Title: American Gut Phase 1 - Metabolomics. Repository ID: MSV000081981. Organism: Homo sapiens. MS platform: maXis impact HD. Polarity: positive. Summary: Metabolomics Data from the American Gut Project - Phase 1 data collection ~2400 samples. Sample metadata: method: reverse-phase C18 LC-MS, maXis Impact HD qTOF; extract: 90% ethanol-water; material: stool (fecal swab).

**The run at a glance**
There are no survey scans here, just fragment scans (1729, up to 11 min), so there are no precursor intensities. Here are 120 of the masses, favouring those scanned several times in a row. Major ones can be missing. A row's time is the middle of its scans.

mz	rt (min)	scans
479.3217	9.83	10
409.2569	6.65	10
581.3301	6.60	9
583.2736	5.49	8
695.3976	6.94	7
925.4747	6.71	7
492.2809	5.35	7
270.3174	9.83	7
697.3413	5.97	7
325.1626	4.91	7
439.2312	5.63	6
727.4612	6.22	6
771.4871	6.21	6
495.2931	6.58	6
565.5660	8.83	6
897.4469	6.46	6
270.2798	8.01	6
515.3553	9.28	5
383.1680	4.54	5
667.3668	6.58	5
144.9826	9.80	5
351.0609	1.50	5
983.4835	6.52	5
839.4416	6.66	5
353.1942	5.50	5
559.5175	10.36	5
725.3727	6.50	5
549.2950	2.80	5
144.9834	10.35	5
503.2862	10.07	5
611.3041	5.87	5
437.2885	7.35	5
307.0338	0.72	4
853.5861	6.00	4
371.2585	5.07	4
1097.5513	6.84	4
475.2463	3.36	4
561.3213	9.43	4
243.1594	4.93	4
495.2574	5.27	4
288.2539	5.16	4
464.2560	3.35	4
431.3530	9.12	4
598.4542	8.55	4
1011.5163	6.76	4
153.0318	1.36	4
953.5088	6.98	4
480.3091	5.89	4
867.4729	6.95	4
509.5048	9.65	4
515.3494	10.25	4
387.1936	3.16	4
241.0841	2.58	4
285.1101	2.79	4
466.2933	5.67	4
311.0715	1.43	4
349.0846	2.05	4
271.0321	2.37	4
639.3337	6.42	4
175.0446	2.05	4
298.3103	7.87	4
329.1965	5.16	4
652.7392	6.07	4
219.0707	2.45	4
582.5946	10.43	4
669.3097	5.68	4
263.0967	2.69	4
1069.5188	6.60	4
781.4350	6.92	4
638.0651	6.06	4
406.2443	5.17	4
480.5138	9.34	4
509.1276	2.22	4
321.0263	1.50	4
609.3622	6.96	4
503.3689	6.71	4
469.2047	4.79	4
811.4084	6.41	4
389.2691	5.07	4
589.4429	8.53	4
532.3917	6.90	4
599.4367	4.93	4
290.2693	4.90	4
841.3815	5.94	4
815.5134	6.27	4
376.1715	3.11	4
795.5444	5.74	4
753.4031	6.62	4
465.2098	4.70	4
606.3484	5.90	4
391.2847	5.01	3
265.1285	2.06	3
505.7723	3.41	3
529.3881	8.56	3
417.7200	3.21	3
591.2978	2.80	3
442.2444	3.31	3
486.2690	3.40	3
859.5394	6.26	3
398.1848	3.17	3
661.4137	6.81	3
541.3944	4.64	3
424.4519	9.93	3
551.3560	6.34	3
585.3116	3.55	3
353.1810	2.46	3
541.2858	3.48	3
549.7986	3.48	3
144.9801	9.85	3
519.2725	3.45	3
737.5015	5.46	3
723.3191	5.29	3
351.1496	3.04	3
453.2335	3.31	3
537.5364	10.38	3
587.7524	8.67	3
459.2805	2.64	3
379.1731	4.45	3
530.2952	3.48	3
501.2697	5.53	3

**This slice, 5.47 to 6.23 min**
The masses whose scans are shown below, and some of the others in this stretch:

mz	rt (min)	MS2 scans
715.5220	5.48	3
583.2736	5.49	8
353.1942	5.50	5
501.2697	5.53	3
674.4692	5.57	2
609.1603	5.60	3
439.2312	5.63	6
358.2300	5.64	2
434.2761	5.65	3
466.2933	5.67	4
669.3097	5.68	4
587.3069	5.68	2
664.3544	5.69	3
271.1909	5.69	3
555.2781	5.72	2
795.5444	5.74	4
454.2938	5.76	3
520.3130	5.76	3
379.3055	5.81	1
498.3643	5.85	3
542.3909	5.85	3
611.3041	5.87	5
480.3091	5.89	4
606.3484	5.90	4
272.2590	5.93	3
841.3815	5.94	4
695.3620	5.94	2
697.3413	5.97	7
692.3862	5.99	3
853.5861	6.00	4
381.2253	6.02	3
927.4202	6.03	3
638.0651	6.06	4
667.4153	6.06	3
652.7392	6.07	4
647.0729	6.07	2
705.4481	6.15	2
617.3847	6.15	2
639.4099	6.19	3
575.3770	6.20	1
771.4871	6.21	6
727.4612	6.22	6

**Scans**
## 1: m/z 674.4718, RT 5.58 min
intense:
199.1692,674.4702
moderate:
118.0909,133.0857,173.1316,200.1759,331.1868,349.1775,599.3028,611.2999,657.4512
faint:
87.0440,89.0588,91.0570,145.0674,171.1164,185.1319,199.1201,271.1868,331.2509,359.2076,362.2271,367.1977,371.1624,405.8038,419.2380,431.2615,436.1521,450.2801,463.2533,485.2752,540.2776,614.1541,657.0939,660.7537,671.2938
[M+NH4]+ of C32H64O13; best candidate, uncertain: CCCCCCCCCC(=O)OCCOCCOCCOCCOCCOCCOCCOCCOCCOCCOCCO. This scan alone may not settle the call. Confidence 0.62.
Chance of each structure for C32H64O13 [M+NH4]+: 0.62 CCCCCCCCCC(=O)OCCOCCOCCOCCOCCOCCOCCOCCOCCOCCOCCO; 0.38 none of these
Peak formulas, by exact mass: m/z 674.4702 C32H68NO13+ (precursor); m/z 359.2076 C18H31O7+; m/z 349.1775 C23H25O3+; m/z 199.1692 C12H23O2+; m/z 185.1319 C14H17+; m/z 173.1316 C13H17+; m/z 171.1164 C13H15+; m/z 89.0588 C4H9O2+; m/z 87.0440 C4H7O2+

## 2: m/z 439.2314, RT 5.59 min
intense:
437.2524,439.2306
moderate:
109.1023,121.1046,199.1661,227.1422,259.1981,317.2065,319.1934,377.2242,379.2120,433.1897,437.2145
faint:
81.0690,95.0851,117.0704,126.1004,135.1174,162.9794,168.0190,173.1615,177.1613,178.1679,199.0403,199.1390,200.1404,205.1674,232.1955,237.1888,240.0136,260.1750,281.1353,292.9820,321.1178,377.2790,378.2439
Tentative composition C21H36NaO8+. This scan alone may not settle the call.

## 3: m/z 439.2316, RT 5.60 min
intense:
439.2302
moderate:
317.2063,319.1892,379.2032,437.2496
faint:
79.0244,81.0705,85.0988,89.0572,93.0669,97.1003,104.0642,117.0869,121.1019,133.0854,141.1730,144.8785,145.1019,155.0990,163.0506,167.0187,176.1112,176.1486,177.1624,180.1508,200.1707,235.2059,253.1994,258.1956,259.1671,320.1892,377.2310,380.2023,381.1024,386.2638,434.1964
Tentative composition C21H36NaO8+. This scan alone may not settle the call.

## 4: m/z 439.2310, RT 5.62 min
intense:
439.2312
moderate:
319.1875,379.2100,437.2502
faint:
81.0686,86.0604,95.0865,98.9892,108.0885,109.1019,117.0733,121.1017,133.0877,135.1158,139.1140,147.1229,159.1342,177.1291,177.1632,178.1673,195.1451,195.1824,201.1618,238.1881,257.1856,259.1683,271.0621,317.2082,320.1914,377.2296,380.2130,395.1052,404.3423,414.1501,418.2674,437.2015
Tentative composition C21H36NaO8+. This scan alone may not settle the call. Confidence 0.82.
Peak formulas, by exact mass: m/z 439.2312 C21H36NaO8+ (precursor); m/z 377.2296 C20H34NaO5+; m/z 319.1875 C17H28NaO4+; m/z 317.2082 C18H30NaO3+; m/z 257.1856 C16H26NaO+; m/z 177.1632 C13H21+; m/z 135.1158 C10H15+; m/z 121.1017 C9H13+; m/z 109.1019 C8H13+

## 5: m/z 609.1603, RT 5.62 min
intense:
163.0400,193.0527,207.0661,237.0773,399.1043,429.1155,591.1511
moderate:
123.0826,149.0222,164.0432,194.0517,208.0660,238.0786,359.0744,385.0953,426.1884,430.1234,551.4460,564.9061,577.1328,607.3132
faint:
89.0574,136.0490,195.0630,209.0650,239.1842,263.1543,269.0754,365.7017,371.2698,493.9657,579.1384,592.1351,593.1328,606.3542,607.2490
Tentative composition C31H29O13+. This scan alone may not settle the call.

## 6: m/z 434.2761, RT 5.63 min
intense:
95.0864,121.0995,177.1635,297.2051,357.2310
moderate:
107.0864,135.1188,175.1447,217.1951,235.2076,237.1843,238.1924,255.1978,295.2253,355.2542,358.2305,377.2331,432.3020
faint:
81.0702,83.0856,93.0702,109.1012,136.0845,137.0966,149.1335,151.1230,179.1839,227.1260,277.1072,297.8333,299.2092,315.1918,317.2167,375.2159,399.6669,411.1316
Tentative composition C21H40NO8+. This scan alone may not settle the call.

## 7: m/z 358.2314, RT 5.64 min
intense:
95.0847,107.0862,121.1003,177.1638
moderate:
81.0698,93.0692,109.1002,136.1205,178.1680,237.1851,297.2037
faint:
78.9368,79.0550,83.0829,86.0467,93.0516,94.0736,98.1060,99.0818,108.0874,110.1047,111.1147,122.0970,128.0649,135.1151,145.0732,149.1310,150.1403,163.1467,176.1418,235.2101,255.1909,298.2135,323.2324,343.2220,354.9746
Fragments with one fitting formula: 121.1003 C9H13+, 109.1002 C8H13+, 107.0862 C8H11+, 95.0847 C7H11+, 93.0692 C7H9+, 81.0698 C6H9+, 79.0550 C6H7+.

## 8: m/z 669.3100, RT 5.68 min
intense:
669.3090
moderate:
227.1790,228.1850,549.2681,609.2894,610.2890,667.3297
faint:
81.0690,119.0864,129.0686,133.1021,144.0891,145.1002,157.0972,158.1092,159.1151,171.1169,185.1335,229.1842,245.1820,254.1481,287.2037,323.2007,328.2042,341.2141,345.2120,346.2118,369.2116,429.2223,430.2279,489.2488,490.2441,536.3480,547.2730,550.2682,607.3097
Tentative composition C31H50NaO14+. Confidence 0.71.
Peak formulas, by exact mass: m/z 669.3090 C31H50NaO14+ (precursor); m/z 607.3097 C30H48NaO11+; m/z 429.2223 C23H34NaO6+; m/z 369.2116 C16H33O9+; m/z 323.2007 C22H27O2+; m/z 227.1790 C17H23+; m/z 171.1169 C13H15+; m/z 145.1002 C11H13+; m/z 129.0686 C10H9+; m/z 81.0690 C6H9+

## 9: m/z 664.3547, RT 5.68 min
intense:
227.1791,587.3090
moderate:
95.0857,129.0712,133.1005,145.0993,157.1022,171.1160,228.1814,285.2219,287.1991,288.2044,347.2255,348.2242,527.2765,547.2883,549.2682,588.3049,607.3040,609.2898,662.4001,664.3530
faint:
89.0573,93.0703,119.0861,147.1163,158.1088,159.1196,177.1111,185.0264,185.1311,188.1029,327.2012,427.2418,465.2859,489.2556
Tentative composition C31H54NO14+. This ion alone may not settle the call. Confidence 0.74.
Peak formulas, by exact mass: m/z 664.3530 C31H54NO14+ (precursor); m/z 549.2682 C29H41O10+; m/z 547.2883 C30H43O9+; m/z 347.2255 C24H29NO+•; m/z 327.2012 C14H31O8+; m/z 287.1991 C19H27O2+; m/z 285.2219 C20H29O+; m/z 227.1791 C17H23+; m/z 185.1311 C14H17+; m/z 177.1111 C8H17O4+; m/z 171.1160 C13H15+; m/z 147.1163 C11H15+; m/z 119.0861 C9H11+; m/z 95.0857 C7H11+; m/z 93.0703 C7H9+

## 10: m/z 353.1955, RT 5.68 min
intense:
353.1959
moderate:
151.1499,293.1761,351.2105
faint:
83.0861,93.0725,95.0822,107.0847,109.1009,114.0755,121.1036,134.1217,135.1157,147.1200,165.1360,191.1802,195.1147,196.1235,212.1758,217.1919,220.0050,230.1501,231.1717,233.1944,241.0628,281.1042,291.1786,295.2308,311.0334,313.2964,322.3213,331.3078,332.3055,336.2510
Fragments with one fitting formula: 135.1157 C10H15+, 109.1009 C8H13+, 107.0847 C8H11+, 83.0861 C6H11+.

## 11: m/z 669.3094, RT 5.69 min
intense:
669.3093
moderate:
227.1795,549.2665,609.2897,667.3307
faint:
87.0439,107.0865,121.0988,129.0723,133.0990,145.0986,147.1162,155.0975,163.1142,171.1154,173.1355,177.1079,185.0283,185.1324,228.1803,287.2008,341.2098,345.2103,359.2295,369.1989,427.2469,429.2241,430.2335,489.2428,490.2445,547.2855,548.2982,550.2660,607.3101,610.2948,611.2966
Tentative composition C31H50NaO14+. Confidence 0.71.
Peak formulas, by exact mass: m/z 669.3093 C31H50NaO14+ (precursor); m/z 607.3101 C30H48NaO11+; m/z 547.2855 C28H44NaO9+; m/z 489.2428 C25H38NaO8+; m/z 429.2241 C23H34NaO6+; m/z 427.2469 C24H36NaO5+; m/z 287.2008 C19H27O2+; m/z 227.1795 C17H23+; m/z 185.1324 C14H17+; m/z 185.0283 C4H9O8+; m/z 147.1162 C11H15+; m/z 87.0439 C4H7O2+

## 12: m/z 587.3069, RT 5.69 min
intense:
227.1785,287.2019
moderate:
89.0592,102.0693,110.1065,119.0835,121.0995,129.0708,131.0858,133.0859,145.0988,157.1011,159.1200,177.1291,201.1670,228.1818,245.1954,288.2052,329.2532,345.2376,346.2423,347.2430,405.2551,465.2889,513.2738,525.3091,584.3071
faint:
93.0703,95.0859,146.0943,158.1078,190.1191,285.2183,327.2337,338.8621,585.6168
Tentative composition C29H47O12+. This scan alone may not settle the call.

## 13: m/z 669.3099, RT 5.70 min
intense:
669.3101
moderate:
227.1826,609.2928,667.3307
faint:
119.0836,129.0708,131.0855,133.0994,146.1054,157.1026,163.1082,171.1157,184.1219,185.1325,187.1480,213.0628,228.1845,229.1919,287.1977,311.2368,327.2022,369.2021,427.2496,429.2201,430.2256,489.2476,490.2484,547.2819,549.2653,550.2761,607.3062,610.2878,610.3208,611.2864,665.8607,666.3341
Tentative composition C31H50NaO14+.

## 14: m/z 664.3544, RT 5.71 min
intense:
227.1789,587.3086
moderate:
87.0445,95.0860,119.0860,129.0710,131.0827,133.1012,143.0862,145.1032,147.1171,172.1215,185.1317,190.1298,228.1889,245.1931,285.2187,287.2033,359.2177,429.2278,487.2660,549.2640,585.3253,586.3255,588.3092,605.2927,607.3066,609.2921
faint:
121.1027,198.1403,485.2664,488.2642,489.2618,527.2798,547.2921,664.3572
Tentative composition C31H54NO14+. This ion alone may not settle the call. Confidence 0.70.
Peak formulas, by exact mass: m/z 664.3572 C31H54NO14+ (precursor); m/z 587.3086 C29H47O12+; m/z 585.3253 C30H49O11+; m/z 487.2660 C28H39O7+; m/z 227.1789 C17H23+; m/z 185.1317 C14H17+; m/z 147.1171 C11H15+; m/z 143.0862 C11H11+; m/z 119.0860 C9H11+; m/z 95.0860 C7H11+; m/z 87.0445 C4H7O2+

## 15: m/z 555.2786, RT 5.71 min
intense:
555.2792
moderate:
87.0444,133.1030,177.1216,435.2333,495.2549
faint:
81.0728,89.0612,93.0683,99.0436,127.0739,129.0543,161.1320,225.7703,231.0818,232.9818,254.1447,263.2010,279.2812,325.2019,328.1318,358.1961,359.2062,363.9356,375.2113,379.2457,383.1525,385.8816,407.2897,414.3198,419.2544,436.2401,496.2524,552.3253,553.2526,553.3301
Precursor loses C2H4O2 to 495.2549, C6H8O6 to 379.2457. Fragments with one fitting formula: 161.1320 C12H17+, 87.0444 C4H7O2+.

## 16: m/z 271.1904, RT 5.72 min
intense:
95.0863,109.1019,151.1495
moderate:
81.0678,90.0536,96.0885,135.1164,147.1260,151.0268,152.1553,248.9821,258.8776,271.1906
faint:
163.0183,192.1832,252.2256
Tentative composition C15H27O4+. This scan alone may not settle the call.

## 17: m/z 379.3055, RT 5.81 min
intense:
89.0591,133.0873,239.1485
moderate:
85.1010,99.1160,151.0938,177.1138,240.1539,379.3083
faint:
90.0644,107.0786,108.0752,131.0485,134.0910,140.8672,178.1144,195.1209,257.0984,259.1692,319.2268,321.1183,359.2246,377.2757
Tentative composition C20H43O6+. This ion alone may not settle the call. Confidence 0.88.
Peak formulas, by exact mass: m/z 379.3083 C20H43O6+ (precursor); m/z 239.1485 C10H23O6+; m/z 99.1160 C7H15+; m/z 89.0591 C4H9O2+; m/z 85.1010 C6H13+

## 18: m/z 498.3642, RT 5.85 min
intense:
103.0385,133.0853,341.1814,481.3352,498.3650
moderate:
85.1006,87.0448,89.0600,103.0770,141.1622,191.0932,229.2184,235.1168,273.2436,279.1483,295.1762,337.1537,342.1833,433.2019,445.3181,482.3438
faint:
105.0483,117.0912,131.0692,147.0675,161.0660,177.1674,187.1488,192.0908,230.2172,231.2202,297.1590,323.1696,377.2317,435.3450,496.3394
The ion is C24H52NO9+. Confidence 1.00.
Peak formulas, by exact mass: m/z 498.3650 C24H52NO9+ (precursor); m/z 481.3352 C24H49O9+; m/z 341.1814 C14H29O9+; m/z 295.1762 C13H27O7+; m/z 273.2436 C19H31N+•; m/z 235.1168 C10H19O6+; m/z 191.0932 C11H13NO2+•; m/z 187.1488 C14H19+; m/z 131.0692 C6H11O3+; m/z 117.0912 C6H13O2+; m/z 103.0385 C4H7O3+; m/z 89.0600 C4H9O2+; m/z 87.0448 C4H7O2+; m/z 85.1006 C6H13+

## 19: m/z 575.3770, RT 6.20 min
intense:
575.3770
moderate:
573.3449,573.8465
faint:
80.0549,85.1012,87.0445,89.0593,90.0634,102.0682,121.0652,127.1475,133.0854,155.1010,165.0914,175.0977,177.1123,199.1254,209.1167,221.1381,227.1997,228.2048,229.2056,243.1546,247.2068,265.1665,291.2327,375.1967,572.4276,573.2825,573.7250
Fragments with one fitting formula: 121.0652 C8H9O+, 89.0593 C4H9O2+, 87.0445 C4H7O2+, 85.1012 C6H13+. Possible markers: 89.0593 (polyethylene glycol unit).

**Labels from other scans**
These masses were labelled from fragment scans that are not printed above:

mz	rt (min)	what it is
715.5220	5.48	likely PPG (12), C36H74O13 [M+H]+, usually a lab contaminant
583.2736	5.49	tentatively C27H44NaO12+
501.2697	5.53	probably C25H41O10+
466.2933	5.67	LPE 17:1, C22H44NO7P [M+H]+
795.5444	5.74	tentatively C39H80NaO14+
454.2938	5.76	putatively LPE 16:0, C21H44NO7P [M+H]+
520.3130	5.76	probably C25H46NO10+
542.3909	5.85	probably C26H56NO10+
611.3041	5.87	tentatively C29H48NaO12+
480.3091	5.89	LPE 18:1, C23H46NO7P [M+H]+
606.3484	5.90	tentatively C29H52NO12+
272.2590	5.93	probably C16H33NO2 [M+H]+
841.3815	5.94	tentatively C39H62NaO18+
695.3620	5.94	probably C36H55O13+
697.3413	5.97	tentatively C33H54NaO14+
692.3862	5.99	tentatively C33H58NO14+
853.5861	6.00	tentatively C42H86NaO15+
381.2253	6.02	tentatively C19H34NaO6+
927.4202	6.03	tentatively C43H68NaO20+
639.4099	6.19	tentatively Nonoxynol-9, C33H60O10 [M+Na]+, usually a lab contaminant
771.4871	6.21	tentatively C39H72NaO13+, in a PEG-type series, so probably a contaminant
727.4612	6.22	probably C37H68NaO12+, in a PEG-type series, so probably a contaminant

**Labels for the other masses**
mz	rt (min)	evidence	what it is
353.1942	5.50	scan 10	unassigned
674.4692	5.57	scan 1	tentatively CCCCCCCCCC(=O)OCCOCCOCCOCCOCCOCCOCCOCCOCCOCCOCCO, C32H64O13 [M+NH4]+, usually a lab contaminant
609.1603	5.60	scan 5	tentatively C31H29O13+
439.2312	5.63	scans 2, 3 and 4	tentatively C21H36NaO8+
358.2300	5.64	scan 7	unassigned
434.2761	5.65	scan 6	tentatively C21H40NO8+
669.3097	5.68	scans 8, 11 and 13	tentatively C31H50NaO14+
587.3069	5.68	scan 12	tentatively C29H47O12+
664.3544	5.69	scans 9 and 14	tentatively C31H54NO14+
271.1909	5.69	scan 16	tentatively C15H27O4+
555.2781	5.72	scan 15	unassigned
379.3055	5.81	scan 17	tentatively C20H43O6+
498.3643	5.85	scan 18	C24H52NO9+
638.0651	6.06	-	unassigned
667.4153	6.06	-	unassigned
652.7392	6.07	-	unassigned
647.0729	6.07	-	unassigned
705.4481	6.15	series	likely a PEG-type polymer or detergent, one of a series with steps of C2H4O
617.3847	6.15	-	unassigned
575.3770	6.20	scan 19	unassigned